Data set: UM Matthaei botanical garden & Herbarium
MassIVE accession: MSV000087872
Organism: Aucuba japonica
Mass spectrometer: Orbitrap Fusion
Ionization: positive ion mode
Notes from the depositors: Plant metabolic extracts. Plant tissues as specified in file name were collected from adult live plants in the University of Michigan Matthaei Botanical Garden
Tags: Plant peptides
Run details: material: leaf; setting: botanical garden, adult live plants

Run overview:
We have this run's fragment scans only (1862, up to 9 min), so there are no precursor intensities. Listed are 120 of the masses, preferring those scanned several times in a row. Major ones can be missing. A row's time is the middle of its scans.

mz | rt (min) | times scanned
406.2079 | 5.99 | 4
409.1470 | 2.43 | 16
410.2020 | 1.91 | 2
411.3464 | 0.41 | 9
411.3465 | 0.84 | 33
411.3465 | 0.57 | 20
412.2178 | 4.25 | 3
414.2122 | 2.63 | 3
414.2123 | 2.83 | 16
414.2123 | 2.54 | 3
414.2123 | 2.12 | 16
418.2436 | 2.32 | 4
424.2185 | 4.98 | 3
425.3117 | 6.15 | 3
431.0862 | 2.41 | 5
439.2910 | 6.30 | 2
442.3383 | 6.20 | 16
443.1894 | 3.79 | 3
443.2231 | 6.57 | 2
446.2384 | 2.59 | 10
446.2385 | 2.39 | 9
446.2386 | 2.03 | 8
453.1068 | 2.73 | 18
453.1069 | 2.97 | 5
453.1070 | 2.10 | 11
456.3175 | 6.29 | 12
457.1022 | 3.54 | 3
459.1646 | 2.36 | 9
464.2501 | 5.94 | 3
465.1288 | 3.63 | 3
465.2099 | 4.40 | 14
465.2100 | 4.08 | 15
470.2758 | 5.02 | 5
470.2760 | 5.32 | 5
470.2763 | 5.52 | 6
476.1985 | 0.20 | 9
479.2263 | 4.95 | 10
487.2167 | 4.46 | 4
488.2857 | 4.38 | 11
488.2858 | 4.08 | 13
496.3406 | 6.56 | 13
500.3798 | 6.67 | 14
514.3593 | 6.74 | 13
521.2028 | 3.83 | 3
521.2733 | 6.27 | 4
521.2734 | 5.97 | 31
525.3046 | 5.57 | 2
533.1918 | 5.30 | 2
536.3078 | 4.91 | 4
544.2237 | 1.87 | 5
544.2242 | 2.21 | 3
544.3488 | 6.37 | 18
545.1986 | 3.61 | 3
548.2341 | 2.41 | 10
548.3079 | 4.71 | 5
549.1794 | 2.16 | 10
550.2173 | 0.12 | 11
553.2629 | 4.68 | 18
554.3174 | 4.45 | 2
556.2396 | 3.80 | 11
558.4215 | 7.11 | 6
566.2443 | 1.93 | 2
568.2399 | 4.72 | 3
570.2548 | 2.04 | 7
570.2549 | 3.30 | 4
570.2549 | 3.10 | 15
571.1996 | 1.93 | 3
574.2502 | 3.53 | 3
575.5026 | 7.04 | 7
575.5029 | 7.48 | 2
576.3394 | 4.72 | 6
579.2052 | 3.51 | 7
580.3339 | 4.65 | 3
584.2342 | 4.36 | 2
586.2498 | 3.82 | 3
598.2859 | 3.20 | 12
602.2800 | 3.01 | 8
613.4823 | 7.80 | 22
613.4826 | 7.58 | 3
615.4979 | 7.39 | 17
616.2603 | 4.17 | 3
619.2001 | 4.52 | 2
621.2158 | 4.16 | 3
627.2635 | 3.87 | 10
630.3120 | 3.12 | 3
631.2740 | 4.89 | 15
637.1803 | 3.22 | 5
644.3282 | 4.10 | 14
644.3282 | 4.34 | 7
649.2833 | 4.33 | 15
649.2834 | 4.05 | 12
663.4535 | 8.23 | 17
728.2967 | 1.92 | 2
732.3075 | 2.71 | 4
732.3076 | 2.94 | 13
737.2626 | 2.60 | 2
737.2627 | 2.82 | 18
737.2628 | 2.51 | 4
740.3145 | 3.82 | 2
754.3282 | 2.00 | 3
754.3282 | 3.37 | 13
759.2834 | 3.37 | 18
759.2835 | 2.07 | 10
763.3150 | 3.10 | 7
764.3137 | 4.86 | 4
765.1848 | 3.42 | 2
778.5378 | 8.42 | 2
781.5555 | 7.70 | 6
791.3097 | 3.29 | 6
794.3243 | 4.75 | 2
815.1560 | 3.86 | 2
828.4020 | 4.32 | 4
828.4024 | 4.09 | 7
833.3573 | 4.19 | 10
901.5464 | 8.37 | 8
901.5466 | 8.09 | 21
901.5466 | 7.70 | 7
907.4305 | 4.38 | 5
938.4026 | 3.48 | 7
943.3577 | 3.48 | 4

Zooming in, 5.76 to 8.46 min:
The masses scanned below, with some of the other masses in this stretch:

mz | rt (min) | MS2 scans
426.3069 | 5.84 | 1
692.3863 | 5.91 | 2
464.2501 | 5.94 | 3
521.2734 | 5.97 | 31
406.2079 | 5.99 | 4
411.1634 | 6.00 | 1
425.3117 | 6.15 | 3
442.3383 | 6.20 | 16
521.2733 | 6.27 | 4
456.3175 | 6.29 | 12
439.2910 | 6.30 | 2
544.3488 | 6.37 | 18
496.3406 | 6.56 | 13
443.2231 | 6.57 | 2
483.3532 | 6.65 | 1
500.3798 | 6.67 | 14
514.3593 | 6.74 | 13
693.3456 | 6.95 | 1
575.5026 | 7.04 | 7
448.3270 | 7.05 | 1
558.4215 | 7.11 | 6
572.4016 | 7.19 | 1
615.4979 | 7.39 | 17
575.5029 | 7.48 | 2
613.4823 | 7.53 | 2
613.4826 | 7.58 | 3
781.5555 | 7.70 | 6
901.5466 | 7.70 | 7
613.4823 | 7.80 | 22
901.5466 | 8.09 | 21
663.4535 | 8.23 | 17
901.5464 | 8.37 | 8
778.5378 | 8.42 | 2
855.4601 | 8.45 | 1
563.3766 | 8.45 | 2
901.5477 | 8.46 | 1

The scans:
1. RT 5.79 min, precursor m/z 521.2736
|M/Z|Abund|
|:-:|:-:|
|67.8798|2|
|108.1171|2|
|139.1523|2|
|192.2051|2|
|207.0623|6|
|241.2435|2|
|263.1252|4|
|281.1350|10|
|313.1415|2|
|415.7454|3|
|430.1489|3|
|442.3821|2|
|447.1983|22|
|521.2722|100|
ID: C26H42NaO9+; most likely C26H42O9 as [M+Na]+. No structure assigned.
Assigned peaks:
  521.2722 C26H42NaO9+ precursor
  447.1983 C22H32NaO8+ loss of C4H10O
  313.1415 C17H22NaO4+
  281.1350 C13H22NaO5+
  263.1252 C13H20NaO4+
  207.0623 C9H12NaO4+

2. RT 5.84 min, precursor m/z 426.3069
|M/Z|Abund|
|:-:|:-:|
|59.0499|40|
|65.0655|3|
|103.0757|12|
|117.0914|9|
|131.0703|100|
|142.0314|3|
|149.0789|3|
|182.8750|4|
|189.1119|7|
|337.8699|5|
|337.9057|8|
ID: Ion formula probably C20H44NO8+.
Assigned peaks:
  189.1119 C9H17O4+
  131.0703 C6H11O3+
  117.0914 C6H13O2+
  103.0757 C5H11O2+
  59.0499 C3H7O+

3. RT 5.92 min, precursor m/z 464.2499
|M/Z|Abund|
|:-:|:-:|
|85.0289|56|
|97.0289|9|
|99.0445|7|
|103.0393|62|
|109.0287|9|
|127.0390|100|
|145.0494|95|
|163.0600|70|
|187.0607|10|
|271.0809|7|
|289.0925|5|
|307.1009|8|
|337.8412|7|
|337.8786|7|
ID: C21H38NO10+; most likely C21H34O10 as [M+NH4]+. No structure assigned.
Assigned peaks:
  289.0925 C12H17O8+ loss of C9H21NO2
  187.0607 C8H11O5+
  163.0600 C6H11O5+
  145.0494 C6H9O4+
  127.0390 C6H7O3+
  109.0287 C6H5O2+
  103.0393 C4H7O3+
  99.0445 C5H7O2+
  97.0289 C5H5O2+
  85.0289 C4H5O2+

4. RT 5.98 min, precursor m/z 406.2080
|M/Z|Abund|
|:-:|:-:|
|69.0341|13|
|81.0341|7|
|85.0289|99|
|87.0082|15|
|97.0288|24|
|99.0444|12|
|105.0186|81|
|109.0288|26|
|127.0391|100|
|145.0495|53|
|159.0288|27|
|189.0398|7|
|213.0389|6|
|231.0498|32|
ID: C18H32NO9+; most likely C18H28O9 as [M+NH4]+. No structure assigned.
Assigned peaks:
  231.0498 C9H11O7+ loss of C9H21NO2
  213.0389 C9H9O6+
  189.0398 C7H9O6+
  159.0288 C6H7O5+
  145.0495 C6H9O4+
  127.0391 C6H7O3+
  109.0288 C6H5O2+
  105.0186 C3H5O4+
  99.0444 C5H7O2+
  97.0288 C5H5O2+
  87.0082 C3H3O3+
  85.0289 C4H5O2+
  81.0341 C5H5O+
  69.0341 C4H5O+

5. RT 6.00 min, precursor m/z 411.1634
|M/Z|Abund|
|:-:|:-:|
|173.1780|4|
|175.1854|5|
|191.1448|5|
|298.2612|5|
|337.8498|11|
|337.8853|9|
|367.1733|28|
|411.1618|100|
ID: Appears at about the same time as scan 4, and the two masses fit one molecule, C18H28O9, as [M+NH4]+ there and [M+Na]+ here. That would make the ion C18H28NaO9+.

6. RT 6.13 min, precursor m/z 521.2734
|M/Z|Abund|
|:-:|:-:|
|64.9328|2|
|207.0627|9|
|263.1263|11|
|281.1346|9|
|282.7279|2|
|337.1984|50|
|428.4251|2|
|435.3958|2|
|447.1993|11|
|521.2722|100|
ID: C26H42NaO9+; most likely C26H42O9 as [M+Na]+. No structure assigned.
Assigned peaks:
  521.2722 C26H42NaO9+ precursor
  447.1993 C22H32NaO8+ loss of C4H10O
  337.1984 C17H30NaO5+ loss of C9H12O4
  263.1263 C13H20NaO4+
  207.0627 C9H12NaO4+

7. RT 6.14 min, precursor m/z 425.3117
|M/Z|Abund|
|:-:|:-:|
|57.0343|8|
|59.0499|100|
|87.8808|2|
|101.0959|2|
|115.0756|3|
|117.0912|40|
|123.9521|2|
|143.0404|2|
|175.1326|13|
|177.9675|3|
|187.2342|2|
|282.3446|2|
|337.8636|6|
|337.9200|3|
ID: Level 2: PPG (7) | C21H44O8 | [M+H]+ | O(CC(C)OCC(C)OCC(C)OCC(C)O)C(C)COC(C)COC(C)CO.
Assigned peaks:
  175.1326 C9H19O3+
  117.0912 C6H13O2+
  115.0756 C6H11O2+
  59.0499 C3H7O+
  57.0343 C3H5O+

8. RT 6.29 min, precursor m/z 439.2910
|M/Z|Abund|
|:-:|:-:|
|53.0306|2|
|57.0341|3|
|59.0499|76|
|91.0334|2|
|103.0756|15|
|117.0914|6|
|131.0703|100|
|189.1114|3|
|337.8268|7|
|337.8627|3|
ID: C21H43O9+; most likely C21H42O9 as [M+H]+. No structure assigned.
Assigned peaks:
  131.0703 C6H11O3+
  117.0914 C6H13O2+
  103.0756 C5H11O2+
  59.0499 C3H7O+
Ranked candidates for C21H42O9 [M+H]+:
  CC(O)COC(C)COC(C)COC(C)COC(C)COC(C)COC(C)C(=O)O (in silico) (0.17)
  CC(O)COC(C)COC(C)COC(C)COC(C)COC(C)COCCC(=O)O (0.08)
  none of these (0.75)

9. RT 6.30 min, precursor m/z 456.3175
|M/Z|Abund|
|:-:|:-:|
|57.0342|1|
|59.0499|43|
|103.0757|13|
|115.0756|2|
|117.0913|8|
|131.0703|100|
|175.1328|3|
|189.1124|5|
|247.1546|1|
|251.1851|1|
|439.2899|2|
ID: Appears at about the same time as scan 8, and the two masses fit one molecule, C21H42O9, as [M+H]+ there and [M+NH4]+ here. So this ion is probably C21H46NO9+.
Assigned peaks:
  189.1124 C9H17O4+
  131.0703 C6H11O3+
  117.0913 C6H13O2+
  103.0757 C5H11O2+
  59.0499 C3H7O+
Ranked candidates for C21H42O9 [M+NH4]+:
  CC(O)COC(C)COC(C)COC(C)COC(C)COC(C)COC(C)C(=O)O (in silico) (0.15)
  CC(O)COC(C)COC(C)COC(C)COC(C)COC(C)COCCC(=O)O (0.05)
  none of these (0.80)

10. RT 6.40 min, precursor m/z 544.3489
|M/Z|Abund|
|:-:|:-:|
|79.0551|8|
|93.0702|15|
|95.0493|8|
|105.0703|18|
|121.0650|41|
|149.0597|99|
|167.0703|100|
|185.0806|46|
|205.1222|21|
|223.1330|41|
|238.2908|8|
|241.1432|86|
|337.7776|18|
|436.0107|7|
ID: Small ions: 121.0650 C8H9O+, 105.0703 C8H9+, 95.0493 C6H7O+, 93.0702 C7H9+.

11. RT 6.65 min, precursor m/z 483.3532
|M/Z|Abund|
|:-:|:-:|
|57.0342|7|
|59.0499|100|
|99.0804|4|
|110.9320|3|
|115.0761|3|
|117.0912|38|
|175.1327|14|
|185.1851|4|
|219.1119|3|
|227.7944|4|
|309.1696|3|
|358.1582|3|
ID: [M+H]+ of PPG (8) (C24H50O9); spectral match. O(CC(C)OCC(C)OCC(C)OCC(C)OCC(C)OCC(C)O)C(C)COC(C)CO.
Assigned peaks:
  175.1327 C9H19O3+
  117.0912 C6H13O2+
  115.0761 C6H11O2+
  99.0804 C6H11O+
  59.0499 C3H7O+
  57.0342 C3H5O+

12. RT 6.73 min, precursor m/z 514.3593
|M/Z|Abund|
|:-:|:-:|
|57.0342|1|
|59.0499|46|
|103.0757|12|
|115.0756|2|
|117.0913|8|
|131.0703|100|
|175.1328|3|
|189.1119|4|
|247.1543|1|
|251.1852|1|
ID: C24H52NO10+; most likely C24H48O10 as [M+NH4]+. No structure assigned.
Assigned peaks:
  131.0703 C6H11O3+
  117.0913 C6H13O2+
  103.0757 C5H11O2+
  59.0499 C3H7O+
Ranked candidates for C24H48O10 [M+NH4]+:
  CC(O)COC(C)COC(C)COC(C)COC(C)COC(C)COC(C)COC(C)C(=O)O (in silico) (0.16)
  CC(O)COC(C)COC(C)COC(C)C(=O)OC(C)COC(C)COC(C)COC(C)CO (0.08)
  CC(O)COC(C)COC(C)COC(C)COC(C)COC(C)COC(C)COCCC(=O)O (0.04)
  none of these (0.72)

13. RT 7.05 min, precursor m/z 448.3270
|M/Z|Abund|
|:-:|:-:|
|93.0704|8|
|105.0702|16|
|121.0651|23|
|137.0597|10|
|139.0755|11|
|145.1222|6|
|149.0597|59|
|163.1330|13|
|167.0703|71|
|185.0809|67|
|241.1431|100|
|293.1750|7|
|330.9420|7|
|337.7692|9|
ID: Ranked ion formulas (unconfirmed): C23H46NO7+, score 0.88. If C23H46NO7+: fragments: 241.1431 C13H21O4+, 185.0809 C9H13O4+, 167.0703 C9H11O3+, 163.1330 C8H19O3+, 149.0597 C9H9O2+, 145.1222 C8H17O2+, 139.0755 C8H11O2+, 137.0597 C8H9O2+, 121.0651 C8H9O+, 105.0702 C8H9+, 93.0704 C7H9+.

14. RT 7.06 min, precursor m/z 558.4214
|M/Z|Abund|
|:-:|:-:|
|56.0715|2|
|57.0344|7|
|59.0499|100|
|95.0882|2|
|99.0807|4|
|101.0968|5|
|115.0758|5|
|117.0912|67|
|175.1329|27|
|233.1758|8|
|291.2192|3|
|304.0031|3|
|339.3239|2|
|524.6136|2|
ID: PPG (9), CC(O)COC(C)COC(C)COC(C)COC(C)COC(C)COC(C)COC(C)COC(C)CO; C27H56O10, [M+NH4]+. No standard was run. Likely class: Organooxygen compounds.
Assigned peaks:
  233.1758 C12H25O4+
  175.1329 C9H19O3+
  117.0912 C6H13O2+
  115.0758 C6H11O2+
  101.0968 C6H13O+
  59.0499 C3H7O+
  57.0344 C3H5O+
Ranked candidates for C27H56O10 [M+NH4]+:
  PPG (9), CC(O)COC(C)COC(C)COC(C)COC(C)COC(C)COC(C)COC(C)COC(C)CO (0.96)
  none of these (0.04)

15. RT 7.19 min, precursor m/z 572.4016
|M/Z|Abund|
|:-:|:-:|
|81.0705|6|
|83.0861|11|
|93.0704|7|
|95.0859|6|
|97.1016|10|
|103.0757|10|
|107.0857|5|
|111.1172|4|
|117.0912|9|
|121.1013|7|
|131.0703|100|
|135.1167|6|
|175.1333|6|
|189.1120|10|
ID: C27H58NO11+; most likely C27H54O11 as [M+NH4]+. No structure assigned.
Assigned peaks:
  189.1120 C9H17O4+
  175.1333 C9H19O3+
  135.1167 C10H15+
  131.0703 C6H11O3+
  121.1013 C9H13+
  117.0912 C6H13O2+
  111.1172 C8H15+
  107.0857 C8H11+
  103.0757 C5H11O2+
  97.1016 C7H13+
  95.0859 C7H11+
  93.0704 C7H9+
  83.0861 C6H11+
  81.0705 C6H9+
Ranked candidates for C27H54O11 [M+NH4]+:
  CC(O)COC(C)COC(C)COC(C)COC(C)COC(C)COC(C)COC(C)COC(C)C(=O)O (in silico) (0.12)
  CC(O)COC(C)COC(C)COC(C)COC(C)COC(C)COC(C)COC(C)COCCC(=O)O (0.05)
  CC(O)COC(C)COC(C)COC(C)C(=O)OC(C)COC(C)COC(C)COC(C)COC(C)CO (0.05)
  none of these (0.78)

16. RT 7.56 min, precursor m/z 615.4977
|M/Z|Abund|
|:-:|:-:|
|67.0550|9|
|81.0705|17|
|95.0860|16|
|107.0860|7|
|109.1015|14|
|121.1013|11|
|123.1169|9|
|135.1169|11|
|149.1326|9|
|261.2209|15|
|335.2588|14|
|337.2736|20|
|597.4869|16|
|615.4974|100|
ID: C39H67O5+; most likely C39H66O5 as [M+H]+. No structure assigned. Likely class: Glycerolipids.
Assigned peaks:
  615.4974 C39H67O5+ precursor
  597.4869 C39H65O4+ loss of H2O
  337.2736 C21H37O3+
  335.2588 C21H35O3+
  261.2209 C18H29O+
  149.1326 C11H17+
  135.1169 C10H15+
  123.1169 C9H15+
  121.1013 C9H13+
  109.1015 C8H13+
  107.0860 C8H11+
  95.0860 C7H11+
  81.0705 C6H9+
  67.0550 C5H7+

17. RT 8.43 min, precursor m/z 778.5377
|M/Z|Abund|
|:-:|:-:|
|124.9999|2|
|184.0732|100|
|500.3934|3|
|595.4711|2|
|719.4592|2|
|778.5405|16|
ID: Level 3: PC 36:6 | C44H76NO8P | [M+H]+. Sum composition; the individual chains are not resolved.
Assigned peaks:
  778.5405 C44H77NO8P+ precursor
  184.0732 C5H15NO4P+

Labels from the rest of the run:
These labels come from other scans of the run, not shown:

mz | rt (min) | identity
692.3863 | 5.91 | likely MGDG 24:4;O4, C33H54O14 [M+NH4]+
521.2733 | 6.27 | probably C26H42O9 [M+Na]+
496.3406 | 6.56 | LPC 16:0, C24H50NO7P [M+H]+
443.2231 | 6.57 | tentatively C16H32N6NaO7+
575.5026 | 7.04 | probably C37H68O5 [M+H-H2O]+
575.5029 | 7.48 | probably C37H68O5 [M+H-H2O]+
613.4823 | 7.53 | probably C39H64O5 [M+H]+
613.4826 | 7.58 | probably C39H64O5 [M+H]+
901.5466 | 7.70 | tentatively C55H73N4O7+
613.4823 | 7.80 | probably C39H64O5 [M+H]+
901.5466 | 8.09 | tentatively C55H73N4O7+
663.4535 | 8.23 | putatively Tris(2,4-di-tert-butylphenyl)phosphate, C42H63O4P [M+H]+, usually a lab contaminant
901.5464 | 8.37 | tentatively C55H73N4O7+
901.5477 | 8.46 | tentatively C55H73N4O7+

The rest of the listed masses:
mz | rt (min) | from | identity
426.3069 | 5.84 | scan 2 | tentatively C20H44NO8+
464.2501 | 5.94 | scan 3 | probably C21H34O10 [M+NH4]+
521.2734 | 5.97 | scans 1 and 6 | probably C26H42O9 [M+Na]+
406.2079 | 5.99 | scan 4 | probably C18H28O9 [M+NH4]+
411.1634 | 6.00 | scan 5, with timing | probably [M+Na]+ of the molecule that gives 406.2079 (C18H28O9)
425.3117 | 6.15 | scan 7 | putatively PPG (7), C21H44O8 [M+H]+, usually a lab contaminant
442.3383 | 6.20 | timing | probably [M+NH4]+ of the molecule that gives 425.3117 (putatively PPG (7)), usually a lab contaminant
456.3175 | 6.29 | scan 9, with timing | probably [M+NH4]+ of the molecule that gives 439.2910 (C21H42O9)
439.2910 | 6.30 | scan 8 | probably C21H42O9 [M+H]+
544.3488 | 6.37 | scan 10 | unassigned
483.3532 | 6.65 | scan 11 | putatively PPG (8), C24H50O9 [M+H]+, usually a lab contaminant
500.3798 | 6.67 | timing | probably [M+NH4]+ of the molecule that gives 483.3532 (putatively PPG (8)), usually a lab contaminant
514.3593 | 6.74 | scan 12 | probably C24H48O10 [M+NH4]+
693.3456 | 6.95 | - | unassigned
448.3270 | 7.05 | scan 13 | unassigned
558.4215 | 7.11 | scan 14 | PPG (9), C27H56O10 [M+NH4]+, usually a lab contaminant
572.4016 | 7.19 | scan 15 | probably C27H54O11 [M+NH4]+
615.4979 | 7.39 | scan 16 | probably C39H66O5 [M+H]+
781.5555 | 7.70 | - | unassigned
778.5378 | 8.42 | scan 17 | PC 36:6, C44H76NO8P [M+H]+
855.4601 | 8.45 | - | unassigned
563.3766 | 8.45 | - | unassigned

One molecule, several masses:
- At 5.99 min, 2 masses probably come from one molecule, C18H28O9: 406.2079 [M+NH4]+ and 411.1634 [M+Na]+.
- At 6.15 min, 2 masses probably come from one molecule, putatively PPG (7) (C21H44O8), usually a lab contaminant: 425.3117 [M+H]+ and 442.3383 [M+NH4]+.
- At 6.30 min, 2 masses probably come from one molecule, C21H42O9: 439.2910 [M+H]+ and 456.3175 [M+NH4]+.
- At 6.65 min, 2 masses probably come from one molecule, putatively PPG (8) (C24H50O9), usually a lab contaminant: 483.3532 [M+H]+ and 500.3798 [M+NH4]+.